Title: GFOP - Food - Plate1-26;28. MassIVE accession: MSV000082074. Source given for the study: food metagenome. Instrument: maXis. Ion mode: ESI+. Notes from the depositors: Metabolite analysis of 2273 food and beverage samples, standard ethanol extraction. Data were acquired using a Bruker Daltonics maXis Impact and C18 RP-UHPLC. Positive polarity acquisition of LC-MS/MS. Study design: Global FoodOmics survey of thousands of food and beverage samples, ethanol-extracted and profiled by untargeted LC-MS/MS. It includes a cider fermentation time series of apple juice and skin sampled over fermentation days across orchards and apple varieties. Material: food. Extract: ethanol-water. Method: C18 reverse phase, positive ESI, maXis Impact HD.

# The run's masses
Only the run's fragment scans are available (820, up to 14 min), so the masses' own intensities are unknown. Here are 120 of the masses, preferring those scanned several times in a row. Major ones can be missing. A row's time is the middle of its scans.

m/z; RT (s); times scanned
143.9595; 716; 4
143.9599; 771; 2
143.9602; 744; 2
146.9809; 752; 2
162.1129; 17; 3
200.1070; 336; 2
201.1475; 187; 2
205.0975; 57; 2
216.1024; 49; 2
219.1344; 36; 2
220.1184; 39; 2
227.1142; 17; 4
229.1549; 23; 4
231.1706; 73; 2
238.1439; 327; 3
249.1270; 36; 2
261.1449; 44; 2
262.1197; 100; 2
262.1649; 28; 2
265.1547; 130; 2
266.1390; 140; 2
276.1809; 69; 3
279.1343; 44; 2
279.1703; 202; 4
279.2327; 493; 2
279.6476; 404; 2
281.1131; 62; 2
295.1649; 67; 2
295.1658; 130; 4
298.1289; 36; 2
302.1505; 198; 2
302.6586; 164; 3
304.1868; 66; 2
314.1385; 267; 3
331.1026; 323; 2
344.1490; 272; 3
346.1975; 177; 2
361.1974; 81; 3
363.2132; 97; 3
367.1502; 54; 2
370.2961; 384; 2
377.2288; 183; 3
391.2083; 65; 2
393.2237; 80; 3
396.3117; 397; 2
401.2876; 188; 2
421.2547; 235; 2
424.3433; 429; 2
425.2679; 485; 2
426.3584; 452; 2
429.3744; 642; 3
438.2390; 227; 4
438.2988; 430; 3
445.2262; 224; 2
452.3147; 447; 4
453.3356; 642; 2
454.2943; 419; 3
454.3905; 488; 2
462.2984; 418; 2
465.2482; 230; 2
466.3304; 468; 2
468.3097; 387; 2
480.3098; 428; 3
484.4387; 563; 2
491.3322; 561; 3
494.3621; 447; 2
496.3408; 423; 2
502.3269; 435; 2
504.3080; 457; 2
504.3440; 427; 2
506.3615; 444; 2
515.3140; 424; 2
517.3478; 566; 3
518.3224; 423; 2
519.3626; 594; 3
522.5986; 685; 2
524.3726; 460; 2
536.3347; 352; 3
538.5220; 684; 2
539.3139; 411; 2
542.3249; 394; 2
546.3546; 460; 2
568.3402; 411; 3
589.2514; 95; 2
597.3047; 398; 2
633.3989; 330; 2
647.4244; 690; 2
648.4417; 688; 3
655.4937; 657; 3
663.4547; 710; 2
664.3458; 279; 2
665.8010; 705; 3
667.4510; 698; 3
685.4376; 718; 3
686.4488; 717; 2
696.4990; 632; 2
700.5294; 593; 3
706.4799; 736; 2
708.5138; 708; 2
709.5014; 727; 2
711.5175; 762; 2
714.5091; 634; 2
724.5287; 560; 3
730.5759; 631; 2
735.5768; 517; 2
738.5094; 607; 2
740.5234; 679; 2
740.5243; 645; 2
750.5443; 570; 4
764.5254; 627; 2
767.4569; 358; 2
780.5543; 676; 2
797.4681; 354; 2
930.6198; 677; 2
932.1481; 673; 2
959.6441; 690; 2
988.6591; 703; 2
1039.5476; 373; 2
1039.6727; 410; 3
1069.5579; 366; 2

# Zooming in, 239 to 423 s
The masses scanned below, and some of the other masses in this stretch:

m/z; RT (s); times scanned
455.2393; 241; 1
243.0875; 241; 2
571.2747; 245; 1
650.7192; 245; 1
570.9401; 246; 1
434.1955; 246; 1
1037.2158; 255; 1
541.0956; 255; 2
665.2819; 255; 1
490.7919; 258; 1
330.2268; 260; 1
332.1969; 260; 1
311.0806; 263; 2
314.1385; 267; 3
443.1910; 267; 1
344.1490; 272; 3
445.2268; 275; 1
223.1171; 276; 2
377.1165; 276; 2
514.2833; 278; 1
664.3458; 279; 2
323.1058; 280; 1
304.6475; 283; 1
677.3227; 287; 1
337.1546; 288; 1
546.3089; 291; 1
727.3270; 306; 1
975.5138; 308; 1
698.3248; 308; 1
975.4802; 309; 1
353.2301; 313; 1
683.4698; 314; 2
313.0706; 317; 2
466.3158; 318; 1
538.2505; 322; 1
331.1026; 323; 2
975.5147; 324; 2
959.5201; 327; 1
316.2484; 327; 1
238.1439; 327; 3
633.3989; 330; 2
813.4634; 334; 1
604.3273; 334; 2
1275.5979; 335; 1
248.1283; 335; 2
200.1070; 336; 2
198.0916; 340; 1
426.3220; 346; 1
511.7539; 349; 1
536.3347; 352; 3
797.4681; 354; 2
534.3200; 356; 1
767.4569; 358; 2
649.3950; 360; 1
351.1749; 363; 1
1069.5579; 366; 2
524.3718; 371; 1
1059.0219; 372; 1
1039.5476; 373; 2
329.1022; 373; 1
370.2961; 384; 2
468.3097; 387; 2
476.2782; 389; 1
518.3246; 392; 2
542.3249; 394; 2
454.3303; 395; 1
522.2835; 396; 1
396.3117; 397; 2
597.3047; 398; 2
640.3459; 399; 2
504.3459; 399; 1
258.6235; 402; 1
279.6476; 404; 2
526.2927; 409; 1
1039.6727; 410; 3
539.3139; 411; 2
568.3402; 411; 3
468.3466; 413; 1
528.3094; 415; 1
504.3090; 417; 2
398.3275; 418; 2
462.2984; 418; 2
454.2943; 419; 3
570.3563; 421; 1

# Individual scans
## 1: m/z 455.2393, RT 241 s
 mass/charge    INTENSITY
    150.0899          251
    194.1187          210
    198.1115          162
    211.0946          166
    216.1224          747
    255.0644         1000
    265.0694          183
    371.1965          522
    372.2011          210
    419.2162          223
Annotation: No annotation.

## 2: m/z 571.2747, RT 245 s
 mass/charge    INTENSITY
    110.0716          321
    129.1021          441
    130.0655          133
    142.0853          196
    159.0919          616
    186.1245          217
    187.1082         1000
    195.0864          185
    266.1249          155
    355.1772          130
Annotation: By mass alone: 159.0919 C10H11N2+, 130.0655 C9H8N+. Often a marker: 159.0919 (tryptophan immonium); isomers are possible.

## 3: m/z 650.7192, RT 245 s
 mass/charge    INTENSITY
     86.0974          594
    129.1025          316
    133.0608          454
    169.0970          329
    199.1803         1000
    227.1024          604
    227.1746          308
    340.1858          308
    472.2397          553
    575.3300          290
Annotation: By mass alone: 86.0974 C5H12N+. Often a marker: 86.0974 (leucine or isoleucine immonium); isomers are possible.

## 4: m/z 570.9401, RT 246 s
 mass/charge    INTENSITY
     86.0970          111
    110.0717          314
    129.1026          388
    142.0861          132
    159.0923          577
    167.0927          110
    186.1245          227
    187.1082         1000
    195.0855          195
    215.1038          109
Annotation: By mass alone: 159.0923 C10H11N2+, 86.0970 C5H12N+. Often a marker: 159.0923 (tryptophan immonium); isomers are possible.

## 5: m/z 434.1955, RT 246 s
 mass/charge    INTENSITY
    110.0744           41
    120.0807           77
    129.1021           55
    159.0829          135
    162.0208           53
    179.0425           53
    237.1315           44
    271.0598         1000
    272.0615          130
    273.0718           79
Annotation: Likely formula C18H31N3O7S ([M+H]+, ion C18H32N3O7S+). This scan alone may not settle the call.
Peaks:
  273.0718 C10H13N2O7+ (C8H19NS lost)
  271.0598 C7H15N2O7S+ (C11H17N lost)
  237.1315 C14H21OS+ (C4H11N3O6 lost)
  129.1021 C6H13N2O+
  120.0807 C8H10N+
Possible structures for C18H31N3O7S [M+H]+ (probability):
  CCCCCC(=O)CCSCC(NC(=O)CCC(N)C(=O)O)C(=O)NCC(=O)O (in silico): 17%
  other: 83%

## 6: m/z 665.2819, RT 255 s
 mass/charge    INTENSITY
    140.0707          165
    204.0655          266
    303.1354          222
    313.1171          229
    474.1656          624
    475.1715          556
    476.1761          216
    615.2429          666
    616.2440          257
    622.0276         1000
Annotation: Likely formula C34H40N4O10 ([M+H]+, ion C34H41N4O10+).
Peaks:
  475.1715 C23H27N2O9+ (C11H14N2O lost)
  474.1656 C26H24N3O6+ (C8H17NO4 lost)
  313.1171 C14H19NO7+•
  303.1354 C16H19N2O4+
  204.0655 C11H10NO3+
  140.0707 C7H10NO2+

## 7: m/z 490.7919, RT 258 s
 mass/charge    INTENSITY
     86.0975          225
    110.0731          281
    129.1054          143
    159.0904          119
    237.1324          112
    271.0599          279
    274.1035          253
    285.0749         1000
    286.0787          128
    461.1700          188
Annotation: By mass alone: 86.0975 C5H12N+. Often a marker: 86.0975 (leucine or isoleucine immonium); isomers are possible.

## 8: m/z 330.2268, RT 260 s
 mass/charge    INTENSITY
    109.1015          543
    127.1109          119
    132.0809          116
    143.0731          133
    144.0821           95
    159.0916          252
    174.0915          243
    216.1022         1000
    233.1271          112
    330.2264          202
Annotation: Tentative composition C17H32NO5+. This scan alone may not settle the call.

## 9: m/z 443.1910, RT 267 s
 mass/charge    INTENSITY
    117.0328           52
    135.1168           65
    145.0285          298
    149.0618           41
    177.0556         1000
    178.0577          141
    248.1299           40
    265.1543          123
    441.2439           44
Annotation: Tentative composition C21H31O10+.
Peaks:
  177.0556 C10H9O3+
  145.0285 C9H5O2+
  135.1168 C10H15+

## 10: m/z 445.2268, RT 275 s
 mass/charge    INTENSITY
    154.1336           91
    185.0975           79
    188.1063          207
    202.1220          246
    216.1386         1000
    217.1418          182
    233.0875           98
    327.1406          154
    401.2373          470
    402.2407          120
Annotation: Losses from the precursor: CO2 to 401.2373. By mass alone: 154.1336 C8H16N3+.

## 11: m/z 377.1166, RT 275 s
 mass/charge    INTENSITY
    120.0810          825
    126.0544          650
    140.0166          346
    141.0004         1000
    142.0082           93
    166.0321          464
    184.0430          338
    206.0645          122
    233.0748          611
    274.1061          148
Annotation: Likely formula C18H20N2O5S ([M+H]+, ion C18H21N2O5S+).
Peaks:
  233.0748 C12H13N2OS+ (C6H8O4 lost)
  206.0645 C11H12NOS+ (C7H9NO4 lost)
  184.0430 C8H10NO2S+ (C10H11NO3 lost)
  166.0321 C8H8NOS+
  141.0004 C6H5O2S+
  140.0166 C6H6NOS+
  126.0544 C6H8NO2+
  120.0810 C8H10N+
Possible structures for C18H20N2O5S [M+H]+ (probability):
  CC(NS(=O)(=O)c1ccccc1)C(=O)NC(Cc1ccccc1)C(=O)O (in silico): 13%
  other: 87%

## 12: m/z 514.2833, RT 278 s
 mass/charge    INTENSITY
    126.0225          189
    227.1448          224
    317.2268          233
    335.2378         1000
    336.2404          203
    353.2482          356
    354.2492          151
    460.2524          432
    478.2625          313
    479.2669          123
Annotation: Tentatively 7-oxo-taurodeoxycholate, CC(CCC(=O)NCCS(=O)(=O)O)C1CCC2C3C(=O)CC4CC(O)CCC4(C)C3CC(O)C12C (C26H43NO7S, [M+H]+). Class: Steroids and steroid derivatives.
Peaks:
  478.2625 C26H40NO5S+ (2 H2O lost)
  460.2524 C26H38NO4S+ (3 H2O lost)
  353.2482 C24H33O2+
  335.2378 C24H31O+
  317.2268 C24H29+
  227.1448 C16H19O+
  126.0225 C2H8NO3S+
Possible structures for C26H43NO7S [M+H]+ (probability):
  7-oxo-taurodeoxycholate, CC(CCC(=O)NCCS(=O)(=O)O)C1CCC2C3C(=O)CC4CC(O)CCC4(C)C3CC(O)C12C: 70%
  other: 30%

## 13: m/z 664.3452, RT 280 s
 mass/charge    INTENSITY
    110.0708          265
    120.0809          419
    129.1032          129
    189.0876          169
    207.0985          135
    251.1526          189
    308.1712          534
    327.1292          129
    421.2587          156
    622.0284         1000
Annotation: By mass alone: 129.1032 C6H13N2O+, 120.0809 C8H10N+, 110.0708 C5H8N3+. Often a marker: 120.0809 (phenylalanine immonium), 110.0708 (histidine immonium); isomers are possible.

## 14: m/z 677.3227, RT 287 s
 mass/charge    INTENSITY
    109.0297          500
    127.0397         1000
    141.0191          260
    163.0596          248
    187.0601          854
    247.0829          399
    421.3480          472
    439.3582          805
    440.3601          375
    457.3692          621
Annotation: By mass alone: 141.0191 C6H5O4+, 127.0397 C6H7O3+.

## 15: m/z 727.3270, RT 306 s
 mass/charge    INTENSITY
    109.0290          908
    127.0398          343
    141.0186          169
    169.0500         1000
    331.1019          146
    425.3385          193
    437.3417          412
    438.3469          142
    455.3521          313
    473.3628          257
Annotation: By mass alone: 127.0398 C6H7O3+, 109.0290 C6H5O2+.

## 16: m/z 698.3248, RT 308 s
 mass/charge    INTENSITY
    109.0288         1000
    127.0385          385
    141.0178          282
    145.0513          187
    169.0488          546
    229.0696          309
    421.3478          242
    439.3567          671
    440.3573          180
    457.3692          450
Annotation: By mass alone: 109.0288 C6H5O2+.

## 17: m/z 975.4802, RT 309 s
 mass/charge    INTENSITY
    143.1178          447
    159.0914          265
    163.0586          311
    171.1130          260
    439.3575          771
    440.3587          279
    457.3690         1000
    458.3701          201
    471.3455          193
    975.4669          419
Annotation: By mass alone: 159.0914 C10H11N2+. Often a marker: 159.0914 (tryptophan immonium); isomers are possible.

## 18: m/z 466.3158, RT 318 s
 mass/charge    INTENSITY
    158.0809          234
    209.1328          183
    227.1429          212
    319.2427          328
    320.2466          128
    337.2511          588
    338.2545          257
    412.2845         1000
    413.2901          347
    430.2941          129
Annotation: Likely glycocholic acid, CC(CCC(=O)NCC(=O)O)C1CCC2C3C(O)CC4CC(O)CCC4(C)C3CC(O)C12C (C26H43NO6, [M+H]+). Class: Steroids and steroid derivatives.
Peaks:
  430.2941 C26H40NO4+ (2 H2O lost)
  412.2845 C26H38NO3+ (3 H2O lost)
  319.2427 C24H31+
  227.1429 C16H19O+
  209.1328 C16H17+
  158.0809 C7H12NO3+ from *C(C)CCC(=O)NCC(=O)O
Possible structures for C26H43NO6 [M+H]+ (probability):
  glycocholic acid, CC(CCC(=O)NCC(=O)O)C1CCC2C3C(O)CC4CC(O)CCC4(C)C3CC(O)C12C: 87%
  other: 13%

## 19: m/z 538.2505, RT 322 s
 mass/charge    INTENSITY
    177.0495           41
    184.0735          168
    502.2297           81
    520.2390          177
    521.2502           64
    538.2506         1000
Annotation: Losses from the precursor: H2O to 520.2390, 2 H2O to 502.2297.

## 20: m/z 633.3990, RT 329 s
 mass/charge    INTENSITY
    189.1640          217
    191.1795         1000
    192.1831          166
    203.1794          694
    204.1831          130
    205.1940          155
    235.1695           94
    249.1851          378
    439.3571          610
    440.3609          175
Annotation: Likely Calenduloside E, CC1(C)CCC2(C(=O)O)CCC3(C)C(=CCC4C5(C)CCC(OC6OC(C(=O)O)C(O)C(O)C6O)C(C)(C)C5CCC43C)C2C1 or a close isomer (C36H56O9, [M+H]+).
Peaks:
  439.3571 C30H47O2+ (C6H10O7 lost)
  249.1851 C16H25O2+
  235.1695 C15H23O2+
  203.1794 C15H23+
  191.1795 C14H23+
  189.1640 C14H21+

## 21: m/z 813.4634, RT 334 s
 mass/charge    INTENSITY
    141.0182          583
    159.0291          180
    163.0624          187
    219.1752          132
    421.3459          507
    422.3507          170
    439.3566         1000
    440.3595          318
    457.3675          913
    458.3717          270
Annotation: [M+H]+ of C42H68O15; a weak lead is Kudzusaponin SA1, CC1(C)CC2C3=CCC4C5(C)CCC(OC6OC(C(=O)O)C(O)C(O)C6OC6OC(CO)C(O)C(O)C6O)C(C)(CO)C5CCC4(C)C3(C)CCC2(C)C(O)C1O or something close to it.
Peaks:
  457.3675 C30H49O3+
  439.3566 C30H47O2+
  421.3459 C30H45O+
  219.1752 C15H23O+
  159.0291 C6H7O5+
  141.0182 C6H5O4+
Possible structures for C42H68O15 [M+H]+ (probability):
  Kudzusaponin SA1, CC1(C)CC2C3=CCC4C5(C)CCC(OC6OC(C(=O)O)C(O)C(O)C6OC6OC(CO)C(O)C(O)C6O)C(C)(CO)C5CCC4(C)C3(C)CCC2(C)C(O)C1O: 35%
  CC1(CO)CCC2(CO)C(O)CC3(C)C(=CCC4C5(C)CCC(OC6OC(C(=O)O)C(O)C(OC7OC(CO)C(O)C(O)C7O)C6O)C(C)(C)C5CCC43C)C2C1: 4%
  CC1(CO)CC(O)C2(C)CCC3(C)C(=CCC4C5(C)CCC(OC6OC(C(=O)O)C(O)C(O)C6OC6OC(CO)C(O)C(O)C6O)C(C)(CO)C5CCC43C)C2C1: 4%
  other: 57%

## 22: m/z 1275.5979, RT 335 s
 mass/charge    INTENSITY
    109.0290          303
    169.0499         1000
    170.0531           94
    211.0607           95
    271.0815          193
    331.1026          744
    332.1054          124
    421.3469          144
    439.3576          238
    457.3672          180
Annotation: Likely Soyasaponin Af, CC(=O)OCC1OC(OC2C(O)COC(OC3C(O)C(C)(C)CC4C5=CCC6C7(C)CCC(OC8OC(C(=O)O)C(O)C(O)C8OC8OC(CO)C(O)C(O)C8O)C(C)(CO)C7CCC6(C)C5(C)CCC43C)C2O)C(OC(C)=O)C(OC(C)=O)C1OC(C)=O or a close isomer (C61H94O28, [M+H]+). Class: Organooxygen compounds.
Peaks:
  457.3672 C30H49O3+
  439.3576 C30H47O2+
  421.3469 C30H45O+
  331.1026 C14H19O9+
  271.0815 C12H15O7+
  211.0607 C10H11O5+
  169.0499 C8H9O4+
  109.0290 C6H5O2+

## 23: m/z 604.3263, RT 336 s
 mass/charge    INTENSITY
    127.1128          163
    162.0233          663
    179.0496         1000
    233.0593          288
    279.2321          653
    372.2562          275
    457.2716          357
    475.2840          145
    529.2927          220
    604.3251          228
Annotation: Likely formula C28H49N3O9S ([M+H]+, ion C28H50N3O9S+).
Peaks:
  604.3251 C28H50N3O9S+ precursor
  475.2840 C23H43N2O6S+ (C5H7NO3 lost)
  457.2716 C26H37N2O5+
  279.2321 C18H31O2+
  162.0233 C5H8NO3S+
  127.1128 C8H15O+
Possible structures for C28H49N3O9S [M+H]+ (probability):
  CCCCCCCC(=O)CC(CCCCCCCC(=O)O)SCC(NC(=O)CCC(N)C(=O)O)C(=O)NCC(=O)O (in silico): 7%
  CCCCCCCC(CC(=O)CCCCCCCC(=O)O)SCC(NC(=O)CCC(N)C(=O)O)C(=O)NCC(=O)O (in silico): 4%
  other: 89%

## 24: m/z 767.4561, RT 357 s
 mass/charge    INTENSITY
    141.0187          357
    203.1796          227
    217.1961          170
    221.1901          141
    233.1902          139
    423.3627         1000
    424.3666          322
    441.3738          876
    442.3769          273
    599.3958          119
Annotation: Likely Soyasaponin IV, CC1(C)CC(O)C2(C)CCC3(C)C(=CCC4C5(C)CCC(OC6OC(C(=O)O)C(O)C(O)C6OC6OCC(O)C(O)C6O)C(C)(CO)C5CCC43C)C2C1 or a close isomer (C41H66O13, [M+H]+).
Peaks:
  599.3958 C36H55O7+ (C5H12O6 lost)
  441.3738 C30H49O2+
  423.3627 C30H47O+
  233.1902 C16H25O+
  221.1901 C15H25O+
  217.1961 C16H25+
  203.1796 C15H23+
  141.0187 C6H5O4+
Possible structures for C41H66O13 [M+H]+ (probability):
  Soyasaponin IV, CC1(C)CC(O)C2(C)CCC3(C)C(=CCC4C5(C)CCC(OC6OC(C(=O)O)C(O)C(O)C6OC6OCC(O)C(O)C6O)C(C)(CO)C5CCC43C)C2C1: 31%
  CC1(C)CC(O)C2(C)CCC3(C)C(=CCC4C5(C)CCC(OC6OC(C(=O)O)C(O)C(O)C6OC6OC(CO)C(O)C6O)C(C)(CO)C5CCC43C)C2C1: 5%
  other: 64%

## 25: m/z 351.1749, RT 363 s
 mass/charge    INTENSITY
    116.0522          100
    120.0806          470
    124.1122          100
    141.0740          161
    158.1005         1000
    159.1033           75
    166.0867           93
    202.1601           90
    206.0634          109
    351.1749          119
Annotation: By mass alone: 124.1122 C8H14N+, 120.0806 C8H10N+. Often a marker: 120.0806 (phenylalanine immonium); isomers are possible. Candidate ion formulas, none certain: C18H27N2O3S+ 0.12. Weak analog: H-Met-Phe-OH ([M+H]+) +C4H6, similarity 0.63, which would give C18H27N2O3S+.

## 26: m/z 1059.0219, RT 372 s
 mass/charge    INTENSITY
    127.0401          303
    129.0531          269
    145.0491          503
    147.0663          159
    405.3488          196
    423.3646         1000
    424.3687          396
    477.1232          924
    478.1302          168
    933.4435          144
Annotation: By mass alone: 127.0401 C6H7O3+.

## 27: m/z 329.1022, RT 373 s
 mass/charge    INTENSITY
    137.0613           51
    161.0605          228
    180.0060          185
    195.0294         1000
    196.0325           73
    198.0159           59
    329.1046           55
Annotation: Likely Betagarin, COc1ccccc1C1CC(=O)c2c(cc3c(c2OC)OCO3)O1 (C18H16O6, [M+H]+).
Peaks:
  329.1046 C18H17O6+ precursor
  195.0294 C9H7O5+ (C9H10O lost)
  161.0605 C10H9O2+ (C8H8O4 lost)
Possible structures for C18H16O6 [M+H]+ (probability):
  Betagarin, COc1ccccc1C1CC(=O)c2c(cc3c(c2OC)OCO3)O1: 73%
  other: 27%

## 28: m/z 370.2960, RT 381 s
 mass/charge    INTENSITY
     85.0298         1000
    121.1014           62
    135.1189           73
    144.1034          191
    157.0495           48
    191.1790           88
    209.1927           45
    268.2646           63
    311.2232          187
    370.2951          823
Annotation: Level 3: CAR 14:1 | C21H39NO4 | [M+H]+.
Peaks:
  370.2951 C21H40NO4+ precursor
  311.2232 C18H31O4+ (C3H9N lost)
  268.2646 C17H34NO+ (C4H6O3 lost)
  191.1790 C14H23+ (C7H17NO4 lost)
  157.0495 C7H9O4+
  121.1014 C9H13+

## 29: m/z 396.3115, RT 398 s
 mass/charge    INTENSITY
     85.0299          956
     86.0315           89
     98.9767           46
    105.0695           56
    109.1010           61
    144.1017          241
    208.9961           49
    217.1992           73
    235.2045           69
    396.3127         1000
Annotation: The ion is C23H42NO4+. This scan alone may not settle the call.

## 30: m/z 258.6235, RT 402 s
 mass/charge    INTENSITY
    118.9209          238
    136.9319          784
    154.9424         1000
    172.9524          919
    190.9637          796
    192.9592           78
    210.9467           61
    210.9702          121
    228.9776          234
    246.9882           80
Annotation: Reads as inorganic or metal-containing ion.

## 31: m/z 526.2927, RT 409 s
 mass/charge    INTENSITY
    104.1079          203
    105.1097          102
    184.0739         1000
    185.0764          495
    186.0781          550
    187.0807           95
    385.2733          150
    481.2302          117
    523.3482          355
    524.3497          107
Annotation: Tentative composition C27H45NO7P+. Some main peaks are unassigned, so the spectrum may be mixed.

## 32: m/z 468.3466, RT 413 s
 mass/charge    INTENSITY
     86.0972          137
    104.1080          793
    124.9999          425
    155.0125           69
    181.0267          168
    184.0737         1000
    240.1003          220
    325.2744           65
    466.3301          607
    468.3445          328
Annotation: A weak lead: LPC O-15:0, C23H50NO6P, [M+H]+.
Peaks:
  468.3445 C23H51NO6P+ precursor
  325.2744 C20H37O3+
  240.1003 C8H19NO5P+
  184.0737 C5H15NO4P+
  181.0267 C5H10O5P+
  124.9999 C2H6O4P+
  104.1080 C5H14NO+
  86.0972 C5H12N+

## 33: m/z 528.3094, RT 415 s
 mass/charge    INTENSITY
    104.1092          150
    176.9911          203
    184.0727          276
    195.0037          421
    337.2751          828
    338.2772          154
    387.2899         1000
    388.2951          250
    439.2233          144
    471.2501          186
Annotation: Tentative composition C27H47NO7P+.
Peaks:
  471.2501 C24H40O7P+ (C3H7N lost)
  439.2233 C23H36O6P+ (C4H11NO lost)
  387.2899 C25H39O3+ (C2H8NO4P lost)
  337.2751 C21H37O3+ (C6H10NO4P lost)

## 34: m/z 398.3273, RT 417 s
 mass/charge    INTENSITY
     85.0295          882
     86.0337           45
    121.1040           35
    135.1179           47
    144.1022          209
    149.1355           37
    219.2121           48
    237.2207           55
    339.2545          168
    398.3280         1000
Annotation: [M+H]+ of CAR 16:1, C23H43NO4 (rule-based lipid annotation).
Peaks:
  398.3280 C23H44NO4+ precursor
  339.2545 C20H35O4+ (C3H9N lost)
  237.2207 C16H29O+ (C7H15NO3 lost)
  219.2121 C16H27+ (C7H17NO4 lost)
  144.1022 C7H14NO2+
  135.1179 C10H15+
  85.0295 C4H5O2+

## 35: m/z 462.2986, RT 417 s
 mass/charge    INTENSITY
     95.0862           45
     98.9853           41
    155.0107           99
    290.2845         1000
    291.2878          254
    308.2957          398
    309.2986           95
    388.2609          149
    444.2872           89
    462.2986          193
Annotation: Likely the lipid LPE O-18:3 (C23H44NO6P, [M+H]+).
Peaks:
  462.2986 C23H45NO6P+ precursor
  444.2872 C23H43NO5P+ (H2O lost)
  388.2609 C20H39NO4P+ (C3H6O2 lost)
  308.2957 C20H38NO+ (C3H7O5P lost)
  290.2845 C20H36N+ (C3H9O6P lost)
  155.0107 C3H8O5P+
  98.9853 H4O4P+
  95.0862 C7H11+

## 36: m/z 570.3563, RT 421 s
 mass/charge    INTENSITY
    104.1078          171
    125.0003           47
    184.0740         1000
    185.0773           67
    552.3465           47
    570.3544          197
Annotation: Likely the lipid LPC 22:5 (C30H52NO7P, [M+H]+).
Peaks:
  570.3544 C30H53NO7P+ precursor
  552.3465 C30H51NO6P+ (H2O lost)
  184.0740 C5H15NO4P+
  125.0003 C2H6O4P+
  104.1078 C5H14NO+

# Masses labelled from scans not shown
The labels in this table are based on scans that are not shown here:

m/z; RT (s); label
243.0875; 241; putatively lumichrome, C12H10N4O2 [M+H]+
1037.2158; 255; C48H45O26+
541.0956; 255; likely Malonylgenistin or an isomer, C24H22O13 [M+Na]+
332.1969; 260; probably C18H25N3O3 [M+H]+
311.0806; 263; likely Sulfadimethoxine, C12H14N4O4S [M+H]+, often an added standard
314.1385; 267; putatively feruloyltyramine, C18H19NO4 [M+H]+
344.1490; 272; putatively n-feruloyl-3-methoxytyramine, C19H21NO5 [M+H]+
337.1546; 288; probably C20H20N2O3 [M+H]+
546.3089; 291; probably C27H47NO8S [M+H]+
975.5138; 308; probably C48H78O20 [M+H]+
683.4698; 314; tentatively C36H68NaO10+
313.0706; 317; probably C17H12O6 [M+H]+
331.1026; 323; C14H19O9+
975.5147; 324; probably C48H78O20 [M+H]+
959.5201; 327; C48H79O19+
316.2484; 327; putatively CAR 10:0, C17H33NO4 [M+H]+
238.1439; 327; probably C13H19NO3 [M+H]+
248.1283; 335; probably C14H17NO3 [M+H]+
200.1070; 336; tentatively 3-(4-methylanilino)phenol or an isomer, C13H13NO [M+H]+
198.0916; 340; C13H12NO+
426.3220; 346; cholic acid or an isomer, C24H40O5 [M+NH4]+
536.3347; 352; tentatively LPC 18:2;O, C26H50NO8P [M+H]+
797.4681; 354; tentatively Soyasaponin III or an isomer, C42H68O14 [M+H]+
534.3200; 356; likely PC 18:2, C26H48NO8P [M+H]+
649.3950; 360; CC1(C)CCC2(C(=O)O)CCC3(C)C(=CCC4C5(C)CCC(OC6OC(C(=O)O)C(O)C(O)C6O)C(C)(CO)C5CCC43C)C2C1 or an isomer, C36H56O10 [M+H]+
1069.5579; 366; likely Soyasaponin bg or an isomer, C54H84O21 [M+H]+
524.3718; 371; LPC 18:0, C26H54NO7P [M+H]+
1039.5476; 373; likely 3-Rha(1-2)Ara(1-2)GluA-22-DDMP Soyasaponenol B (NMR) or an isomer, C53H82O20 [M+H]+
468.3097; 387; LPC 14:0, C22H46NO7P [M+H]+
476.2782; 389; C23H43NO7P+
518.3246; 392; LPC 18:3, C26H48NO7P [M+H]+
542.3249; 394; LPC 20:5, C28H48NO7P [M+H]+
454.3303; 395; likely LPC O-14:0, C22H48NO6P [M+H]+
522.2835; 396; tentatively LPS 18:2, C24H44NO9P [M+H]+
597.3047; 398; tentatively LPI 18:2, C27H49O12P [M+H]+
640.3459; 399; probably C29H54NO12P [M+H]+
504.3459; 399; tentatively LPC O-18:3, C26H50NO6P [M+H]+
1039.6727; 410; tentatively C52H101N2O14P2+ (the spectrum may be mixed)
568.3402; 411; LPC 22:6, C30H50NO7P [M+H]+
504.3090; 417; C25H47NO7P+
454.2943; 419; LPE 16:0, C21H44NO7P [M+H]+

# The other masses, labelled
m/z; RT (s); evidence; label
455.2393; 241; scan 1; unassigned
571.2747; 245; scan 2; unassigned
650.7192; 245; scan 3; unassigned
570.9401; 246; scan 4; unassigned
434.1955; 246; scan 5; probably C18H31N3O7S [M+H]+
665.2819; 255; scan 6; probably C34H40N4O10 [M+H]+
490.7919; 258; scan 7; unassigned
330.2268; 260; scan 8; tentatively C17H32NO5+
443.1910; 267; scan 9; tentatively C21H31O10+
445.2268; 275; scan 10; unassigned
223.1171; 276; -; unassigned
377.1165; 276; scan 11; probably C18H20N2O5S [M+H]+
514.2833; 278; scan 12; tentatively 7-oxo-taurodeoxycholate, C26H43NO7S [M+H]+
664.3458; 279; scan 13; unassigned
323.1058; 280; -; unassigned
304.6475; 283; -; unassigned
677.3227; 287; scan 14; unassigned
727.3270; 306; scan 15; unassigned
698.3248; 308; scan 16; unassigned
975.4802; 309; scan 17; unassigned
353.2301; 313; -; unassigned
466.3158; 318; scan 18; likely glycocholic acid, C26H43NO6 [M+H]+
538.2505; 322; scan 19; unassigned
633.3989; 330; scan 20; likely Calenduloside E or an isomer, C36H56O9 [M+H]+
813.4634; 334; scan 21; tentatively Kudzusaponin SA1 or an isomer, C42H68O15 [M+H]+
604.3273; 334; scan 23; probably C28H49N3O9S [M+H]+
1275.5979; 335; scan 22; likely Soyasaponin Af or an isomer, C61H94O28 [M+H]+
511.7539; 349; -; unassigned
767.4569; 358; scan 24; likely Soyasaponin IV or an isomer, C41H66O13 [M+H]+
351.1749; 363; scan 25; unassigned
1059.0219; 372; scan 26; unassigned
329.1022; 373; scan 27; likely Betagarin, C18H16O6 [M+H]+
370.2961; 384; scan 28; CAR 14:1, C21H39NO4 [M+H]+
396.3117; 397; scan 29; probably C23H42NO4+
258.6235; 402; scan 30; probably an inorganic or metal-containing ion
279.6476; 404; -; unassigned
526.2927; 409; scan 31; tentatively C27H45NO7P+ (the spectrum may be mixed)
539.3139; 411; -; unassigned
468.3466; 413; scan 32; tentatively LPC O-15:0, C23H50NO6P [M+H]+
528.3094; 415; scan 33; tentatively C27H47NO7P+
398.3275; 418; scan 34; CAR 16:1, C23H43NO4 [M+H]+
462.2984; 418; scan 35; likely LPE O-18:3, C23H44NO6P [M+H]+
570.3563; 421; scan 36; likely LPC 22:5, C30H52NO7P [M+H]+